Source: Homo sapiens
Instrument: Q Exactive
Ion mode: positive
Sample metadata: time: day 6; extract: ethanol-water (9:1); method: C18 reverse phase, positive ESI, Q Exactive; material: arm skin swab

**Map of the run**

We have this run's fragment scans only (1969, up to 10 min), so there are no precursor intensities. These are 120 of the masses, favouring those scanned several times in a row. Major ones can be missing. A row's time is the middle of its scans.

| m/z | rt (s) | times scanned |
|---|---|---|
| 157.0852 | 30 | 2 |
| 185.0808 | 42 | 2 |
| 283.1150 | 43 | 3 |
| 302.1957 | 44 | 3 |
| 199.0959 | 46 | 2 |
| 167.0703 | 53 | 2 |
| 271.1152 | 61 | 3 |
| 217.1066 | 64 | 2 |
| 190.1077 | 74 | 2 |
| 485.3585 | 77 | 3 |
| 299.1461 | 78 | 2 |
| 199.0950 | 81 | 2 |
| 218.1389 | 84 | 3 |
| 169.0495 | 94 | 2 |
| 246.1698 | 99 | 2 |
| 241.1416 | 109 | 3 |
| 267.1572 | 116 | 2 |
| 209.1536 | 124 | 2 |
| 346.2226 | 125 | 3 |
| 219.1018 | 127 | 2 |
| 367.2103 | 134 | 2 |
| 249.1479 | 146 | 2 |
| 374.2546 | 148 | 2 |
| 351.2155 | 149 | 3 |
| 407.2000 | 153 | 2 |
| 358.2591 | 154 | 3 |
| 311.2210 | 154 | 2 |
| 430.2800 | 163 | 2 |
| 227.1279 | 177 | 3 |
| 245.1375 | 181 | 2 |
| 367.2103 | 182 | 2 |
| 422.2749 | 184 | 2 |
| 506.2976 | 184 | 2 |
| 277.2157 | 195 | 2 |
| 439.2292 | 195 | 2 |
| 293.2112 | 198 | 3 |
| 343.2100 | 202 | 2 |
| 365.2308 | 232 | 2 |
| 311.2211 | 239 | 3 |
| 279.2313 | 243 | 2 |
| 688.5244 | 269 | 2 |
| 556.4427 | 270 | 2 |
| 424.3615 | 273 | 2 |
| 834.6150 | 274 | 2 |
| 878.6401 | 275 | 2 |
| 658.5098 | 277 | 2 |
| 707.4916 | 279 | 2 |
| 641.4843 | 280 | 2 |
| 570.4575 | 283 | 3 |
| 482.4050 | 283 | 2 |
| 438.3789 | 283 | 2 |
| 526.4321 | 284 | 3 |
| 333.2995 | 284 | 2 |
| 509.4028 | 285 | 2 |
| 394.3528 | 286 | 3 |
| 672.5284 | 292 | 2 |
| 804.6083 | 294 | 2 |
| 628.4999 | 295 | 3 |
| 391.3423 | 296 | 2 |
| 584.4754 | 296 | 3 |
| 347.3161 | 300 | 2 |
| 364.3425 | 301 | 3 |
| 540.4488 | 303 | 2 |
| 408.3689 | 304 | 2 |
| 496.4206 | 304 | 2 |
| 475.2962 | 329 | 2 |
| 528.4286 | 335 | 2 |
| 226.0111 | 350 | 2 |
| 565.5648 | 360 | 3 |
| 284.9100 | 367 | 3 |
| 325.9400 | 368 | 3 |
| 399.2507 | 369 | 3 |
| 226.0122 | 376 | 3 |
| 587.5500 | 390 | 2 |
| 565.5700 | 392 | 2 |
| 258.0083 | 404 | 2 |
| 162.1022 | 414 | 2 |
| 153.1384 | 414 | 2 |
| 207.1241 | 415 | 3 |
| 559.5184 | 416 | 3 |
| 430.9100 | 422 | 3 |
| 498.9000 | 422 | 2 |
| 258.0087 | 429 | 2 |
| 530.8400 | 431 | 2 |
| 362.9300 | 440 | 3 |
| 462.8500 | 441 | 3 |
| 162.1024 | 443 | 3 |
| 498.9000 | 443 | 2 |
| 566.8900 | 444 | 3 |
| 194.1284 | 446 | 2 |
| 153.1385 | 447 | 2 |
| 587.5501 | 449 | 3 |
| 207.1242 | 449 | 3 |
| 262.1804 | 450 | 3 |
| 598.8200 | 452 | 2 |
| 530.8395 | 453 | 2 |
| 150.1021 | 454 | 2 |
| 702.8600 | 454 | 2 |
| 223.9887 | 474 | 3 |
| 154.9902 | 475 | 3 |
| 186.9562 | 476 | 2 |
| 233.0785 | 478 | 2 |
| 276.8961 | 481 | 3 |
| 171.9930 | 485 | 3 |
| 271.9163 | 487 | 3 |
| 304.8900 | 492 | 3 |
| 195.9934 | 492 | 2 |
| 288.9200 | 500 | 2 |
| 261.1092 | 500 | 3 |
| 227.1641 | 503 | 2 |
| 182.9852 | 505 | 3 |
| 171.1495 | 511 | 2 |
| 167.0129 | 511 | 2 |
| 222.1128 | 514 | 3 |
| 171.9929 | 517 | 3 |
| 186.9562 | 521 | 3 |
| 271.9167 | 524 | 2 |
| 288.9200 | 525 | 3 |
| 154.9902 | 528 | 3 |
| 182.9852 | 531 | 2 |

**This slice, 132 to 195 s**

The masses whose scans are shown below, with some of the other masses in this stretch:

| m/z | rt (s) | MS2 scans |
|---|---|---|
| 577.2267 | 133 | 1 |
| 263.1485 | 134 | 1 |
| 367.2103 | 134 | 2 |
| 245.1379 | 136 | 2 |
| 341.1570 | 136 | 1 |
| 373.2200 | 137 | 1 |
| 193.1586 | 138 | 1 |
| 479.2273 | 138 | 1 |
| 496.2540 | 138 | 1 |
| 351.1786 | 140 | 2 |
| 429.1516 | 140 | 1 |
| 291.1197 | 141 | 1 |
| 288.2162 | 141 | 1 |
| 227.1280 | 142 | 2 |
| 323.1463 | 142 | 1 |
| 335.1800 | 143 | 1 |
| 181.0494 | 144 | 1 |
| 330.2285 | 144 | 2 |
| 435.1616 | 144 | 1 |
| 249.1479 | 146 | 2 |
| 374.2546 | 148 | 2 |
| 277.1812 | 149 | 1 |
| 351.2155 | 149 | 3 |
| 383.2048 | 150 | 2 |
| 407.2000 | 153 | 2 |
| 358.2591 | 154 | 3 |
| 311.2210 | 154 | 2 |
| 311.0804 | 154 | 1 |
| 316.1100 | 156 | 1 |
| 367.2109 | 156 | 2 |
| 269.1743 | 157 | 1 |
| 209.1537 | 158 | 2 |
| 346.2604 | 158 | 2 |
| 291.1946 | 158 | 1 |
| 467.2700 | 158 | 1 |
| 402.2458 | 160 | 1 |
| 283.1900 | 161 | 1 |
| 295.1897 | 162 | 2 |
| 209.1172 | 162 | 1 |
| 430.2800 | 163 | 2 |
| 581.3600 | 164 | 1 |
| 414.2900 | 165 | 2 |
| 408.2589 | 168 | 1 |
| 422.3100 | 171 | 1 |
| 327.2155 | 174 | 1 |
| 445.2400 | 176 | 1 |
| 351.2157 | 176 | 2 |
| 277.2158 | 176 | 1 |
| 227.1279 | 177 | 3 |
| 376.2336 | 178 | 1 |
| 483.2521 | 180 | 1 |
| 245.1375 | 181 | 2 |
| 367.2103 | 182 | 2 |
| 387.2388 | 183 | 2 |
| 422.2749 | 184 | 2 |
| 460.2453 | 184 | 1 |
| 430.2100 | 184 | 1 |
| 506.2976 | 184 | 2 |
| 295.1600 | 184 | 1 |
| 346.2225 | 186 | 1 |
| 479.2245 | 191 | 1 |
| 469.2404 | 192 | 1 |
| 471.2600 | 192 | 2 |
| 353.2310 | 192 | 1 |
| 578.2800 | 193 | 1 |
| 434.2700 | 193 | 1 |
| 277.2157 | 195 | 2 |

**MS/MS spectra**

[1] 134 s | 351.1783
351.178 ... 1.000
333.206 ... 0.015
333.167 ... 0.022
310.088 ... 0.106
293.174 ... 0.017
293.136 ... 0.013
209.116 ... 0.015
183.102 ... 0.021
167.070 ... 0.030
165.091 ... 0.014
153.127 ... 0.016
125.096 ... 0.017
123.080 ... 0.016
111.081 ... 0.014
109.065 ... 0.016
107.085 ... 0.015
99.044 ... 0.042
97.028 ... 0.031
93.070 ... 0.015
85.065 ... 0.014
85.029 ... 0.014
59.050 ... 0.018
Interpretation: Best ion formula, uncertain: C17H28NaO6+.
Fragment ions:
- m/z 59.050 C3H7O+
- m/z 85.029 C4H5O2+
- m/z 85.065 C5H9O+
- m/z 93.070 C7H9+
- m/z 97.028 C5H5O2+
- m/z 99.044 C5H7O2+
- m/z 107.085 C8H11+
- m/z 109.065 C7H9O+
- m/z 111.081 C7H11O+
- m/z 123.080 C8H11O+
- m/z 125.096 C8H13O+
- m/z 153.127 C10H17O+
- m/z 165.091 C10H13O2+
- m/z 167.070 C9H11O3+
- m/z 183.102 C10H15O3+
- m/z 209.116 C12H17O3+
- m/z 293.136 C14H22NaO5+ loss of C3H6O
- m/z 333.167 C17H26NaO5+ loss of H2O
- m/z 351.178 precursor

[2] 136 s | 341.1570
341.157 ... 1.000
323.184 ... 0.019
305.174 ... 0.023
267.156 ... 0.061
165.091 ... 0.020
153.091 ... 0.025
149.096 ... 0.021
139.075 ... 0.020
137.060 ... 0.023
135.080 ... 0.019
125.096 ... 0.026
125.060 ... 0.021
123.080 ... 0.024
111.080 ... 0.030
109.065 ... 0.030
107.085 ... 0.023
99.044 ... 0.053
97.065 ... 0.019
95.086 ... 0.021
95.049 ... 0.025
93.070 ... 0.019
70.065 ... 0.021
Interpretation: Mass differences fit C2H2O3 to 267.156. Fragments with one fitting formula: 125.060 C7H9O2+, 107.085 C8H11+, 97.065 C6H9O+, 95.086 C7H11+, 93.070 C7H9+, 70.065 C4H8N+. Possible markers: 70.065 (proline immonium).

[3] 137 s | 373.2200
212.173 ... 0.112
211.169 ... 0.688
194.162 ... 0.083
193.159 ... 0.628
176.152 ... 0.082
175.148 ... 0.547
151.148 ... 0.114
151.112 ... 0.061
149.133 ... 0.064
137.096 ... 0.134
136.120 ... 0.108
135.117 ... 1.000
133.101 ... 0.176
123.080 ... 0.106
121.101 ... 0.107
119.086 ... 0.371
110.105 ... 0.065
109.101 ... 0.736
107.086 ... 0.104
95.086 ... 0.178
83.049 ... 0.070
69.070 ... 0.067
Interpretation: Likely formula C19H32O7 ([M+H]+, ion C19H33O7+). Class: Fatty Acyls.
Possible structures for C19H32O7 [M+H]+ (probability):
- CC1=CC(=O)CC(C)(C)C1CCC(C)OC1OC(CO)C(O)C(O)C1O, p=0.12
- none of these, p=0.88
Fragment ions:
- m/z 69.070 C5H9+
- m/z 83.049 C5H7O+
- m/z 95.086 C7H11+
- m/z 107.086 C8H11+
- m/z 109.101 C8H13+
- m/z 119.086 C9H11+
- m/z 121.101 C9H13+
- m/z 123.080 C8H11O+
- m/z 133.101 C10H13+
- m/z 135.117 C10H15+
- m/z 137.096 C9H13O+
- m/z 149.133 C11H17+
- m/z 151.112 C10H15O+
- m/z 151.148 C11H19+
- m/z 175.148 C13H19+
- m/z 193.159 C13H21O+
- m/z 211.169 C13H23O2+

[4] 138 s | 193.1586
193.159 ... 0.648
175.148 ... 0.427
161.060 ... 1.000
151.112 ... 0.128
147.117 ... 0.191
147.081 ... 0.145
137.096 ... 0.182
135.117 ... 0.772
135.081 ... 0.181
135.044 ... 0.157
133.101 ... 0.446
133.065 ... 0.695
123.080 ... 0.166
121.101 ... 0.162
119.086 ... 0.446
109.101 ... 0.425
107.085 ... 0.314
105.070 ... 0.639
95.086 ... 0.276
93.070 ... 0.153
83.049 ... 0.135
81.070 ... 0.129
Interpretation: The ion is C13H21O+.
Fragment ions:
- m/z 81.070 C6H9+
- m/z 83.049 C5H7O+
- m/z 93.070 C7H9+
- m/z 95.086 C7H11+ loss of C6H10O
- m/z 105.070 C8H9+ loss of C5H12O
- m/z 107.085 C8H11+ loss of C5H10O
- m/z 109.101 C8H13+ loss of C5H8O
- m/z 119.086 C9H11+ loss of C4H10O
- m/z 121.101 C9H13+ loss of C4H8O
- m/z 123.080 C8H11O+ loss of C5H10
- m/z 133.101 C10H13+ loss of C3H8O
- m/z 135.081 C9H11O+ loss of C4H10
- m/z 135.117 C10H15+ loss of C3H6O
- m/z 137.096 C9H13O+ loss of C4H8
- m/z 147.117 C11H15+ loss of C2H6O
- m/z 151.112 C10H15O+ loss of C3H6
- m/z 175.148 C13H19+ loss of H2O
- m/z 193.159 precursor

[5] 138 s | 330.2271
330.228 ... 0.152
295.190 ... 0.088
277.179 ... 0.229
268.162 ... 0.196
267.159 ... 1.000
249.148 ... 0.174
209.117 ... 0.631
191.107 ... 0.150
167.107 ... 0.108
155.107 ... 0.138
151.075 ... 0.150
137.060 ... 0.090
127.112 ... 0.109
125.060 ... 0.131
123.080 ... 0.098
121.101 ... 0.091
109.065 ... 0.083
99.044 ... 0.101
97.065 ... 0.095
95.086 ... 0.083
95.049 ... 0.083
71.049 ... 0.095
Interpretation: Likely formula C17H28O5 ([M+NH4]+, ion C17H32NO5+).
Possible structures for C17H28O5 [M+NH4]+ (probability):
- Arteether, CCOC1OC2OC3(C)CCC4C(C)CCC(C1C)C24OO3, p=0.22
- none of these, p=0.78
Fragment ions:
- m/z 71.049 C4H7O+
- m/z 95.049 C6H7O+
- m/z 95.086 C7H11+
- m/z 97.065 C6H9O+
- m/z 99.044 C5H7O2+
- m/z 109.065 C7H9O+
- m/z 121.101 C9H13+
- m/z 123.080 C8H11O+
- m/z 125.060 C7H9O2+
- m/z 127.112 C8H15O+
- m/z 137.060 C8H9O2+
- m/z 151.075 C9H11O2+
- m/z 155.107 C9H15O2+
- m/z 167.107 C10H15O2+
- m/z 249.148 C15H21O3+
- m/z 267.159 C15H23O4+
- m/z 277.179 C17H25O3+ loss of 2 H2O + NH3
- m/z 295.190 C17H27O4+ loss of H2O + NH3
- m/z 330.228 precursor

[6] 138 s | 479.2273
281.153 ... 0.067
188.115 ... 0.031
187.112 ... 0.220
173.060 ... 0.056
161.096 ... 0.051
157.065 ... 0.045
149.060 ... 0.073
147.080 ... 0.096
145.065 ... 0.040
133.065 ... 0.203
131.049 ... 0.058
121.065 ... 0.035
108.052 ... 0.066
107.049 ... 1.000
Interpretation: Tentatively OCC1OC(OC(CCc2ccc(O)cc2)CC(O)CCc2ccc(O)cc2)C(O)C(O)C1O or a related isomer (C25H34O9, [M+H]+).
Possible structures for C25H34O9 [M+H]+ (probability):
- OCC1OC(OC(CCc2ccc(O)cc2)CC(O)CCc2ccc(O)cc2)C(O)C(O)C1O, p=0.19
- none of these, p=0.81
Fragment ions:
- m/z 107.049 C7H7O+
- m/z 131.049 C9H7O+
- m/z 133.065 C9H9O+
- m/z 147.080 C10H11O+
- m/z 149.060 C9H9O2+
- m/z 157.065 C11H9O+
- m/z 161.096 C11H13O+
- m/z 173.060 C11H9O2+
- m/z 187.112 C13H15O+
- m/z 281.153 C19H21O2+

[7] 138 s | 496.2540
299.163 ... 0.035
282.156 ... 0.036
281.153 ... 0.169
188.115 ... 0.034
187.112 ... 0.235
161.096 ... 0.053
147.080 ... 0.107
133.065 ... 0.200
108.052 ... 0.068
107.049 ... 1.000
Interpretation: Comes out with scan 6, and together they fit one molecule, C25H34O9, as [M+H]+ there and [M+NH4]+ here. Tentatively OCC1OC(OC(CCc2ccc(O)cc2)CC(O)CCc2ccc(O)cc2)C(O)C(O)C1O or a related isomer (C25H34O9, [M+NH4]+).
Fragment ions:
- m/z 107.049 C7H7O+
- m/z 133.065 C9H9O+
- m/z 147.080 C10H11O+
- m/z 161.096 C11H13O+
- m/z 187.112 C13H15O+

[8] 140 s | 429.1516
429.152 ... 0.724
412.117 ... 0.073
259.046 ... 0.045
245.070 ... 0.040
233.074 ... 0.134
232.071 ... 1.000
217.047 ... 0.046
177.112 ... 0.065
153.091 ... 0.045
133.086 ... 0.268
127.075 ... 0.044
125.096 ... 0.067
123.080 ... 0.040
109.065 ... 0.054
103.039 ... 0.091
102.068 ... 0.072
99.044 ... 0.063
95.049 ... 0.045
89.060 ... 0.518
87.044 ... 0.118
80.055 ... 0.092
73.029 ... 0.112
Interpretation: Likely formula C21H26O8 ([M+Na]+, ion C21H26NaO8+).
Possible structures for C21H26O8 [M+Na]+ (probability):
- COc1cc(C(O)C(CO)Oc2c(OC)cc(C=CCO)cc2OC)ccc1O, p=0.47
- none of these, p=0.53
Fragment ions:
- m/z 73.029 C3H5O2+
- m/z 87.044 C4H7O2+
- m/z 89.060 C4H9O2+
- m/z 95.049 C6H7O+
- m/z 99.044 C5H7O2+
- m/z 103.039 C4H7O3+
- m/z 109.065 C7H9O+
- m/z 123.080 C8H11O+
- m/z 125.096 C8H13O+
- m/z 127.075 C7H11O2+
- m/z 133.086 C6H13O3+
- m/z 153.091 C9H13O2+
- m/z 177.112 C8H17O4+
- m/z 217.047 C10H10NaO4+
- m/z 232.071 C11H13NaO4+•
- m/z 429.152 precursor

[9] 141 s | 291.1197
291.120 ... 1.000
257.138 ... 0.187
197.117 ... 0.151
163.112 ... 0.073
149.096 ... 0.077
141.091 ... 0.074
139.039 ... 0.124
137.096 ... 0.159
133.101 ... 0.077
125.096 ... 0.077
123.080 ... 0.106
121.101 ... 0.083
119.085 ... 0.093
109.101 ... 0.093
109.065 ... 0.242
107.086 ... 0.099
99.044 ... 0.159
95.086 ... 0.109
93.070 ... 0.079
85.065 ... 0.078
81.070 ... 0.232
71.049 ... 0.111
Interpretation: Likely formula C14H20O5 ([M+Na]+, ion C14H20NaO5+). A better scan would help confirm this.
Fragment ions:
- m/z 71.049 C4H7O+
- m/z 81.070 C6H9+
- m/z 85.065 C5H9O+
- m/z 93.070 C7H9+
- m/z 95.086 C7H11+
- m/z 99.044 C5H7O2+
- m/z 107.086 C8H11+
- m/z 109.065 C7H9O+
- m/z 109.101 C8H13+
- m/z 119.085 C9H11+
- m/z 121.101 C9H13+
- m/z 123.080 C8H11O+
- m/z 125.096 C8H13O+
- m/z 133.101 C10H13+
- m/z 137.096 C9H13O+
- m/z 139.039 C7H7O3+
- m/z 141.091 C8H13O2+
- m/z 149.096 C10H13O+
- m/z 163.112 C11H15O+
- m/z 197.117 C11H17O3+ loss of C3H3NaO2
- m/z 291.120 precursor

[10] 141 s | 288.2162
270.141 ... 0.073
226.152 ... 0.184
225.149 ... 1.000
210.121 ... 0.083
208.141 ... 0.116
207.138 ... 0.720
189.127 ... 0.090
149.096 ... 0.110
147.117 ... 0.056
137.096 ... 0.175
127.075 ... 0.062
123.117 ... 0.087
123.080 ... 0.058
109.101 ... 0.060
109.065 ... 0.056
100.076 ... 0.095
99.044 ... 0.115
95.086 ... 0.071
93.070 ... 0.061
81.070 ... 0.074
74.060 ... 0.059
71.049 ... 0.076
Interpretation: Likely formula C15H26O4 ([M+NH4]+, ion C15H30NO4+).
Fragment ions:
- m/z 71.049 C4H7O+
- m/z 81.070 C6H9+
- m/z 93.070 C7H9+
- m/z 95.086 C7H11+
- m/z 99.044 C5H7O2+
- m/z 109.065 C7H9O+
- m/z 109.101 C8H13+
- m/z 123.080 C8H11O+
- m/z 123.117 C9H15+
- m/z 127.075 C7H11O2+
- m/z 137.096 C9H13O+
- m/z 147.117 C11H15+
- m/z 149.096 C10H13O+
- m/z 189.127 C13H17O+
- m/z 207.138 C13H19O2+
- m/z 225.149 C13H21O3+

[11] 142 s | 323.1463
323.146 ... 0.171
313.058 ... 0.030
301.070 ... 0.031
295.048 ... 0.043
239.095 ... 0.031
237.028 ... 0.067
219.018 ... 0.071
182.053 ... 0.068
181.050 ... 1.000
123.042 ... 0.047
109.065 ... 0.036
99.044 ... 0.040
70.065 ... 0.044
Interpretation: Best ion formula, uncertain: C15H24NaO6+.
Fragment ions:
- m/z 123.042 C5H8NaO2+
- m/z 181.050 C9H9O4+
- m/z 323.146 precursor

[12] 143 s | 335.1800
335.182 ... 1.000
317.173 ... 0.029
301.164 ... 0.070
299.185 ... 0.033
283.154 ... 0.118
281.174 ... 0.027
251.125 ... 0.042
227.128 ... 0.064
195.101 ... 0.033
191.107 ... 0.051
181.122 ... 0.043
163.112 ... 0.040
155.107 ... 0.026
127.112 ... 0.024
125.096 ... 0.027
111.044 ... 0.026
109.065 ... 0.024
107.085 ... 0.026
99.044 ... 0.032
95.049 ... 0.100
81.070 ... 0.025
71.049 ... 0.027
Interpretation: Fragments with one fitting formula: 163.112 C11H15O+, 127.112 C8H15O+, 109.065 C7H9O+, 107.085 C8H11+, 81.070 C6H9+, 71.049 C4H7O+.

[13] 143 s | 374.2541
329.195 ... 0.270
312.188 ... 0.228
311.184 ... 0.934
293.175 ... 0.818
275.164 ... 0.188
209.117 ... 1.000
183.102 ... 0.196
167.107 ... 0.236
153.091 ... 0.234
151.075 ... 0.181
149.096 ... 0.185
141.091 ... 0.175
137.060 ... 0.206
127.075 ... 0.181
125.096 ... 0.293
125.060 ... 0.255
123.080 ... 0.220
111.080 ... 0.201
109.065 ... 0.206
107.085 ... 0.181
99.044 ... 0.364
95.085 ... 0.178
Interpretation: Likely formula C19H32O6 ([M+NH4]+, ion C19H36NO6+).
Fragment ions:
- m/z 95.085 C7H11+
- m/z 99.044 C5H7O2+
- m/z 107.085 C8H11+
- m/z 109.065 C7H9O+
- m/z 111.080 C7H11O+
- m/z 123.080 C8H11O+
- m/z 125.060 C7H9O2+
- m/z 125.096 C8H13O+
- m/z 127.075 C7H11O2+
- m/z 137.060 C8H9O2+
- m/z 141.091 C8H13O2+
- m/z 149.096 C10H13O+
- m/z 151.075 C9H11O2+
- m/z 153.091 C9H13O2+
- m/z 167.107 C10H15O2+
- m/z 183.102 C10H15O3+
- m/z 275.164 C17H23O3+
- m/z 293.175 C17H25O4+
- m/z 311.184 C17H27O5+
- m/z 329.195 C17H29O6+ loss of C2H7N

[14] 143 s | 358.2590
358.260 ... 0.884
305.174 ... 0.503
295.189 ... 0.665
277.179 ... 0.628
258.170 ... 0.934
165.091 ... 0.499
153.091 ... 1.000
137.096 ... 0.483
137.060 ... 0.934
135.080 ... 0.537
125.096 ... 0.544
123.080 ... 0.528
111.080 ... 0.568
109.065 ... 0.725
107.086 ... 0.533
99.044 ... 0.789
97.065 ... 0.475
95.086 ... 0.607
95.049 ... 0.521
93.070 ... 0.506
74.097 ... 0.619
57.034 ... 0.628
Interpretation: Best ion formula, uncertain: C19H36NO5+. A better scan would help confirm this.
Fragment ions:
- m/z 57.034 C3H5O+
- m/z 93.070 C7H9+
- m/z 95.049 C6H7O+
- m/z 95.086 C7H11+
- m/z 97.065 C6H9O+
- m/z 99.044 C5H7O2+
- m/z 107.086 C8H11+
- m/z 109.065 C7H9O+
- m/z 111.080 C7H11O+
- m/z 123.080 C8H11O+
- m/z 125.096 C8H13O+
- m/z 135.080 C9H11O+
- m/z 137.060 C8H9O2+
- m/z 137.096 C9H13O+
- m/z 153.091 C9H13O2+
- m/z 165.091 C10H13O2+
- m/z 258.170 C13H24NO4+
- m/z 277.179 C17H25O3+
- m/z 295.189 C17H27O4+
- m/z 358.260 precursor

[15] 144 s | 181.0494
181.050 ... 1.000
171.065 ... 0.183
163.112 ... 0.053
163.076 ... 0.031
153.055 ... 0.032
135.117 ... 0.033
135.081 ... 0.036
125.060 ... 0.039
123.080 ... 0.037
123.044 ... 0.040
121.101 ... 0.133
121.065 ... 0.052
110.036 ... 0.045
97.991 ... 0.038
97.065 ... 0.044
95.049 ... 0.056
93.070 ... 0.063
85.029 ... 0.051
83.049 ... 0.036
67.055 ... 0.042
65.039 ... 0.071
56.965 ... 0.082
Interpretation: Tentatively Syringic acid, COc1cc(C(=O)O)cc(OC)c1O (C9H10O5, [M+H-H2O]+).
Possible structures for C9H10O5 [M+H-H2O]+ (probability):
- Syringic acid, COc1cc(C(=O)O)cc(OC)c1O, p=0.55
- 3-Hydroxy-4,5-dimethoxybenzoic acid, COc1cc(C(=O)O)cc(O)c1OC, p=0.05
- none of these, p=0.40
Fragment ions:
- m/z 65.039 C5H5+
- m/z 67.055 C5H7+
- m/z 83.049 C5H7O+ loss of C4H2O3
- m/z 85.029 C4H5O2+ loss of C5H4O2
- m/z 93.070 C7H9+ loss of C2O4
- m/z 95.049 C6H7O+ loss of C3H2O3
- m/z 97.065 C6H9O+ loss of C3O3
- m/z 110.036 C6H6O2+•
- m/z 123.044 C7H7O2+ loss of C2H2O2
- m/z 125.060 C7H9O2+ loss of C2O2
- m/z 153.055 C8H9O3+ loss of CO
- m/z 181.050 precursor

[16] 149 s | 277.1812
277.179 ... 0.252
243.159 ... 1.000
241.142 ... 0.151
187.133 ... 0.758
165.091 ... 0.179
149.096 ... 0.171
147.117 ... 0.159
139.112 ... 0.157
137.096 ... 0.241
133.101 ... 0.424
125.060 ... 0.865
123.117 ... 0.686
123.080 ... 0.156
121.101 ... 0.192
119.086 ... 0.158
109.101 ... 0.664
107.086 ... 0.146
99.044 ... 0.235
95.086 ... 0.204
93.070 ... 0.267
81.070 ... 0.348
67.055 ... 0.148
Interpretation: Appears at about the same time as scan 5, and the two masses fit one molecule, C17H28O5, as [M+NH4]+ there and [M+H-2H2O]+ here. So this ion is probably C17H25O3+.
Fragment ions:
- m/z 67.055 C5H7+
- m/z 81.070 C6H9+
- m/z 93.070 C7H9+
- m/z 95.086 C7H11+
- m/z 99.044 C5H7O2+
- m/z 107.086 C8H11+
- m/z 109.101 C8H13+
- m/z 119.086 C9H11+
- m/z 121.101 C9H13+
- m/z 123.080 C8H11O+
- m/z 123.117 C9H15+
- m/z 125.060 C7H9O2+
- m/z 133.101 C10H13+
- m/z 137.096 C9H13O+
- m/z 139.112 C9H15O+
- m/z 147.117 C11H15+
- m/z 149.096 C10H13O+
- m/z 165.091 C10H13O2+
- m/z 187.133 C10H19O3+ loss of C7H6
- m/z 277.179 precursor

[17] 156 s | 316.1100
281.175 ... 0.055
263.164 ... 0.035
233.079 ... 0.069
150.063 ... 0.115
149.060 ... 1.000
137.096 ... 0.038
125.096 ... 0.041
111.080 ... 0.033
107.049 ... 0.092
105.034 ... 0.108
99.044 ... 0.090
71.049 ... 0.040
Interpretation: Fragments with one fitting formula: 99.044 C5H7O2+. Formula candidates: C18H19ClNO2+ 0.27.

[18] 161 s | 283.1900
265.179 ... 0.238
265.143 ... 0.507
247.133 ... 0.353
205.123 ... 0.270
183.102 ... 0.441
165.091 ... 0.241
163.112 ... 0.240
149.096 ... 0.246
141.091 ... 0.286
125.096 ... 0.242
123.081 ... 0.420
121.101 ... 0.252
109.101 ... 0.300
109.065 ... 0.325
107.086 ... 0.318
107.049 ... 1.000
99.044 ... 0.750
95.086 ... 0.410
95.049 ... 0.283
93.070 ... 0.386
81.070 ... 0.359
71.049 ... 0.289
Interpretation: Likely formula C16H26O4 ([M+H]+, ion C16H27O4+).
Fragment ions:
- m/z 71.049 C4H7O+
- m/z 81.070 C6H9+
- m/z 93.070 C7H9+
- m/z 95.049 C6H7O+
- m/z 95.086 C7H11+
- m/z 99.044 C5H7O2+
- m/z 107.049 C7H7O+
- m/z 107.086 C8H11+
- m/z 109.065 C7H9O+
- m/z 109.101 C8H13+
- m/z 121.101 C9H13+
- m/z 123.081 C8H11O+
- m/z 125.096 C8H13O+
- m/z 141.091 C8H13O2+
- m/z 149.096 C10H13O+
- m/z 163.112 C11H15O+
- m/z 165.091 C10H13O2+
- m/z 183.102 C10H15O3+
- m/z 205.123 C13H17O2+
- m/z 265.179 C16H25O3+ loss of H2O

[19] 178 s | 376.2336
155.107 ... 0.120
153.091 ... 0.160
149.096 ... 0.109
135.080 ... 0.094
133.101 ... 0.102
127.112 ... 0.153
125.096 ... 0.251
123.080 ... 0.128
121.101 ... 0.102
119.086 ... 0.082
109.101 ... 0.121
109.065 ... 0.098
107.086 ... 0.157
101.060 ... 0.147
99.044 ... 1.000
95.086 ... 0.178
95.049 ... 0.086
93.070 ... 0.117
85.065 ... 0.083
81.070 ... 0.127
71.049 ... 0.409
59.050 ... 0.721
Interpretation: Likely formula C18H30O7 ([M+NH4]+, ion C18H34NO7+).
Fragment ions:
- m/z 59.050 C3H7O+
- m/z 71.049 C4H7O+
- m/z 81.070 C6H9+
- m/z 85.065 C5H9O+
- m/z 93.070 C7H9+
- m/z 95.049 C6H7O+
- m/z 95.086 C7H11+
- m/z 99.044 C5H7O2+
- m/z 101.060 C5H9O2+
- m/z 107.086 C8H11+
- m/z 109.065 C7H9O+
- m/z 109.101 C8H13+
- m/z 119.086 C9H11+
- m/z 121.101 C9H13+
- m/z 123.080 C8H11O+
- m/z 125.096 C8H13O+
- m/z 127.112 C8H15O+
- m/z 133.101 C10H13+
- m/z 135.080 C9H11O+
- m/z 149.096 C10H13O+
- m/z 153.091 C9H13O2+
- m/z 155.107 C9H15O2+

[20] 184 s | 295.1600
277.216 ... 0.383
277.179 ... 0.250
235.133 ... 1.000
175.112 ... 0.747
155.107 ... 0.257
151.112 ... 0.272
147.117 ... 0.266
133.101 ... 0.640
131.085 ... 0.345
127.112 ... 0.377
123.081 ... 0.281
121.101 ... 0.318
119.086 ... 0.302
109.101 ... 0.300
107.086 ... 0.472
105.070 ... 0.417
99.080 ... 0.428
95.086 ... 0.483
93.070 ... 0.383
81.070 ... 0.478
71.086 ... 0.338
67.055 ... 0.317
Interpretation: Fragments with one fitting formula: 95.086 C7H11+, 93.070 C7H9+, 81.070 C6H9+, 71.086 C5H11+, 67.055 C5H7+.

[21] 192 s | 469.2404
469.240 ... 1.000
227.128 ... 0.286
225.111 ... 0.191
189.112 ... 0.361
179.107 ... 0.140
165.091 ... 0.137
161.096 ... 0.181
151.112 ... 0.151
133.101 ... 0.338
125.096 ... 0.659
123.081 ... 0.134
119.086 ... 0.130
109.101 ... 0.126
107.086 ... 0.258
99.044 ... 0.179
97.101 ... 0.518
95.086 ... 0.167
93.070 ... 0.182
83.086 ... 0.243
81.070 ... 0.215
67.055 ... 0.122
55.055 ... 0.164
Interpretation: Fragments with one fitting formula: 151.112 C10H15O+, 133.101 C10H13+, 123.081 C8H11O+, 119.086 C9H11+, 109.101 C8H13+, 107.086 C8H11+, 99.044 C5H7O2+, 97.101 C7H13+, 95.086 C7H11+, 93.070 C7H9+, 83.086 C6H11+, 81.070 C6H9+, 67.055 C5H7+, 55.055 C4H7+. Formula candidates: C19H37N2O11+ 0.26.

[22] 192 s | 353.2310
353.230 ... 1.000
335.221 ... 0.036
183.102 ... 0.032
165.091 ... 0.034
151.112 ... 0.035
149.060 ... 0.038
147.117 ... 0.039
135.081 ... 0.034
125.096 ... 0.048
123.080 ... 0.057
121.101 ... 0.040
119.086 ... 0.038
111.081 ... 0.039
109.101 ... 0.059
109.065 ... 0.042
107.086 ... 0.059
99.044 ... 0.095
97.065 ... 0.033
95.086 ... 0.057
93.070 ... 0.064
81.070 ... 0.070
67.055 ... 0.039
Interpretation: The ion is C20H33O5+. A better scan would help confirm this.
Fragment ions:
- m/z 67.055 C5H7+
- m/z 81.070 C6H9+
- m/z 93.070 C7H9+
- m/z 95.086 C7H11+
- m/z 97.065 C6H9O+
- m/z 99.044 C5H7O2+
- m/z 107.086 C8H11+
- m/z 109.065 C7H9O+
- m/z 109.101 C8H13+
- m/z 111.081 C7H11O+
- m/z 119.086 C9H11+
- m/z 121.101 C9H13+
- m/z 123.080 C8H11O+
- m/z 125.096 C8H13O+
- m/z 135.081 C9H11O+
- m/z 147.117 C11H15+
- m/z 149.060 C9H9O2+
- m/z 151.112 C10H15O+
- m/z 165.091 C10H13O2+
- m/z 183.102 C10H15O3+
- m/z 335.221 C20H31O4+ loss of H2O
- m/z 353.230 precursor

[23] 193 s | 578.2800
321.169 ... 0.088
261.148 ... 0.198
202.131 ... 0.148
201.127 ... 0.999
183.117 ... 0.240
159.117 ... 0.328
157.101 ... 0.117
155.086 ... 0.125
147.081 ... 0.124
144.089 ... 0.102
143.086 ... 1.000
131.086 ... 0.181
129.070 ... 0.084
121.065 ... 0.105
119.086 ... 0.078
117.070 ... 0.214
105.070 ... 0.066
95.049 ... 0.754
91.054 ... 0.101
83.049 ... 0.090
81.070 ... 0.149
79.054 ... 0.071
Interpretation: Likely formula C26H40O13 ([M+NH4]+, ion C26H44NO13+).
Fragment ions:
- m/z 79.054 C6H7+
- m/z 81.070 C6H9+
- m/z 83.049 C5H7O+
- m/z 91.054 C7H7+
- m/z 95.049 C6H7O+
- m/z 105.070 C8H9+
- m/z 117.070 C9H9+
- m/z 119.086 C9H11+
- m/z 121.065 C8H9O+
- m/z 129.070 C10H9+
- m/z 131.086 C10H11+
- m/z 143.086 C11H11+
- m/z 147.081 C10H11O+
- m/z 155.086 C12H11+
- m/z 157.101 C12H13+
- m/z 159.117 C12H15+
- m/z 183.117 C14H15+
- m/z 201.127 C14H17O+
- m/z 261.148 C16H21O3+
- m/z 321.169 C18H25O5+

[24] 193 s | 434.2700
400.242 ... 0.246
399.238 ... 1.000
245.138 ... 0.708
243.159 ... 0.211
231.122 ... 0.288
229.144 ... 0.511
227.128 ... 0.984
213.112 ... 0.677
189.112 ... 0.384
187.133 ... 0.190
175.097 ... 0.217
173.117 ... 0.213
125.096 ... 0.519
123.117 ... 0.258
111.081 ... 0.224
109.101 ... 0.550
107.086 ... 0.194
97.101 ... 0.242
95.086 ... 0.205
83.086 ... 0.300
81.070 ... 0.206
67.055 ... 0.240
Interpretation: Fragments with one fitting formula: 125.096 C8H13O+, 123.117 C9H15+, 111.081 C7H11O+, 109.101 C8H13+, 107.086 C8H11+, 97.101 C7H13+, 95.086 C7H11+, 83.086 C6H11+, 81.070 C6H9+, 67.055 C5H7+.

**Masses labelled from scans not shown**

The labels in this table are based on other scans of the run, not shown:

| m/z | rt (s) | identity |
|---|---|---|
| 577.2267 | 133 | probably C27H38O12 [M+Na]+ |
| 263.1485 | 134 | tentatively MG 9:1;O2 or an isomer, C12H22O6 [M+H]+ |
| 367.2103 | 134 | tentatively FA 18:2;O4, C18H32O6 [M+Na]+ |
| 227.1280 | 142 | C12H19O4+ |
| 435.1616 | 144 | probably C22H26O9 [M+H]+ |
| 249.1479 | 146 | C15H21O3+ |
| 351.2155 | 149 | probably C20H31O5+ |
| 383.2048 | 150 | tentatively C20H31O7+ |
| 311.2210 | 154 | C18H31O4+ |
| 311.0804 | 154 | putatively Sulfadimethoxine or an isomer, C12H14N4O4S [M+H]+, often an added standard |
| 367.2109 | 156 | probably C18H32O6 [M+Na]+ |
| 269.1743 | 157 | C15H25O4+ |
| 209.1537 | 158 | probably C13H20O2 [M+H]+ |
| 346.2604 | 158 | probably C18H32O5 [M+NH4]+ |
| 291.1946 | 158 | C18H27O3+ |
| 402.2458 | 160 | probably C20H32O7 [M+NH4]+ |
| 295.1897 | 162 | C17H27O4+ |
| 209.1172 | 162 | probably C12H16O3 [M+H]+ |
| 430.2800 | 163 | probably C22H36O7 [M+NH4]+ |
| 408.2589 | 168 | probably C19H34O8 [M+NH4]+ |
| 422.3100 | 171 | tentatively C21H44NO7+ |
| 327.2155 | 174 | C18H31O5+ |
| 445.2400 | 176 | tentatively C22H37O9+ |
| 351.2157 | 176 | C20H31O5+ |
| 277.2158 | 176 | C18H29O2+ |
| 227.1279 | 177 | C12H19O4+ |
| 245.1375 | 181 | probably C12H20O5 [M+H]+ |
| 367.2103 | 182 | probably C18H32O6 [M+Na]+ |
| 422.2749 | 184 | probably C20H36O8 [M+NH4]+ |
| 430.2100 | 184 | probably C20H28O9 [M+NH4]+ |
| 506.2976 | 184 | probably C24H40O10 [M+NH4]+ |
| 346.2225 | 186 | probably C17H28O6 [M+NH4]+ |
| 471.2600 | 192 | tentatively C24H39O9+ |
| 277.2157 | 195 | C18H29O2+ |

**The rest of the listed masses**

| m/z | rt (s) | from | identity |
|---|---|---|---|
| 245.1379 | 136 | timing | probably [M+H-H2O]+ of the molecule that gives 263.1485 (tentatively MG 9:1;O2 or an isomer) |
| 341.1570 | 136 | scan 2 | unknown |
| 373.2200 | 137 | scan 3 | probably C19H32O7 [M+H]+ |
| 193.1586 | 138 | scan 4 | C13H21O+ |
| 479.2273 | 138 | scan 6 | tentatively OCC1OC(OC(CCc2ccc(O)cc2)CC(O)CCc2ccc(O)cc2)C(O)C(O)C1O or an isomer, C25H34O9 [M+H]+ |
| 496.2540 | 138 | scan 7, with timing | probably [M+NH4]+ of the molecule that gives 479.2273 (C25H34O9) |
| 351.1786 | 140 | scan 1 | tentatively C17H28NaO6+ |
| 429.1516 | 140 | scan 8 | probably C21H26O8 [M+Na]+ |
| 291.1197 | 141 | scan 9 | probably C14H20O5 [M+Na]+ |
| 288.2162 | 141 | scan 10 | probably C15H26O4 [M+NH4]+ |
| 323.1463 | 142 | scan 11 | tentatively C15H24NaO6+ |
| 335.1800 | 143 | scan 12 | unknown |
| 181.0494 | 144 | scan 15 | tentatively Syringic acid, C9H10O5 [M+H-H2O]+ |
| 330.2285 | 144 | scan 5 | probably C17H28O5 [M+NH4]+ |
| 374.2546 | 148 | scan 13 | probably C19H32O6 [M+NH4]+ |
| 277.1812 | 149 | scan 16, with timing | probably [M+H-2H2O]+ of the molecule that gives 330.2285 (C17H28O5) |
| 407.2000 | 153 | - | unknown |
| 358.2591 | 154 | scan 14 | tentatively C19H36NO5+ |
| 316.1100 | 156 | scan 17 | unknown |
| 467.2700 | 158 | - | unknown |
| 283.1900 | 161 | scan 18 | probably C16H26O4 [M+H]+ |
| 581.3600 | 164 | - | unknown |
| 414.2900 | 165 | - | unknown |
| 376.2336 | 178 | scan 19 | probably C18H30O7 [M+NH4]+ |
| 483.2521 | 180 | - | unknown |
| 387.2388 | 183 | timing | probably [M+H-H2O]+ of the molecule that gives 422.2749 (C20H36O8) |
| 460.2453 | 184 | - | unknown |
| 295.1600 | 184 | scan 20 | unknown |
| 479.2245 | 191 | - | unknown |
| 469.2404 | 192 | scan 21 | unknown |
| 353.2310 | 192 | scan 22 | probably C20H33O5+ |
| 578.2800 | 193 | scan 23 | probably C26H40O13 [M+NH4]+ |
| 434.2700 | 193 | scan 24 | unknown |

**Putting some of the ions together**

- At 134 s, 2 masses probably come from one molecule, tentatively MG 9:1;O2 or an isomer (C12H22O6): 263.1485 [M+H]+ and 245.1379 [M+H-H2O]+.
- At 138 s, 2 masses probably come from one molecule, tentatively OCC1OC(OC(CCc2ccc(O)cc2)CC(O)CCc2ccc(O)cc2)C(O)C(O)C1O or an isomer (C25H34O9): 479.2273 [M+H]+ and 496.2540 [M+NH4]+.
- At 144 s, 2 masses probably come from one molecule, C17H28O5: 330.2285 [M+NH4]+ and 277.1812 [M+H-2H2O]+.
- At 184 s, 2 masses probably come from one molecule, C20H36O8: 422.2749 [M+NH4]+ and 387.2388 [M+H-H2O]+.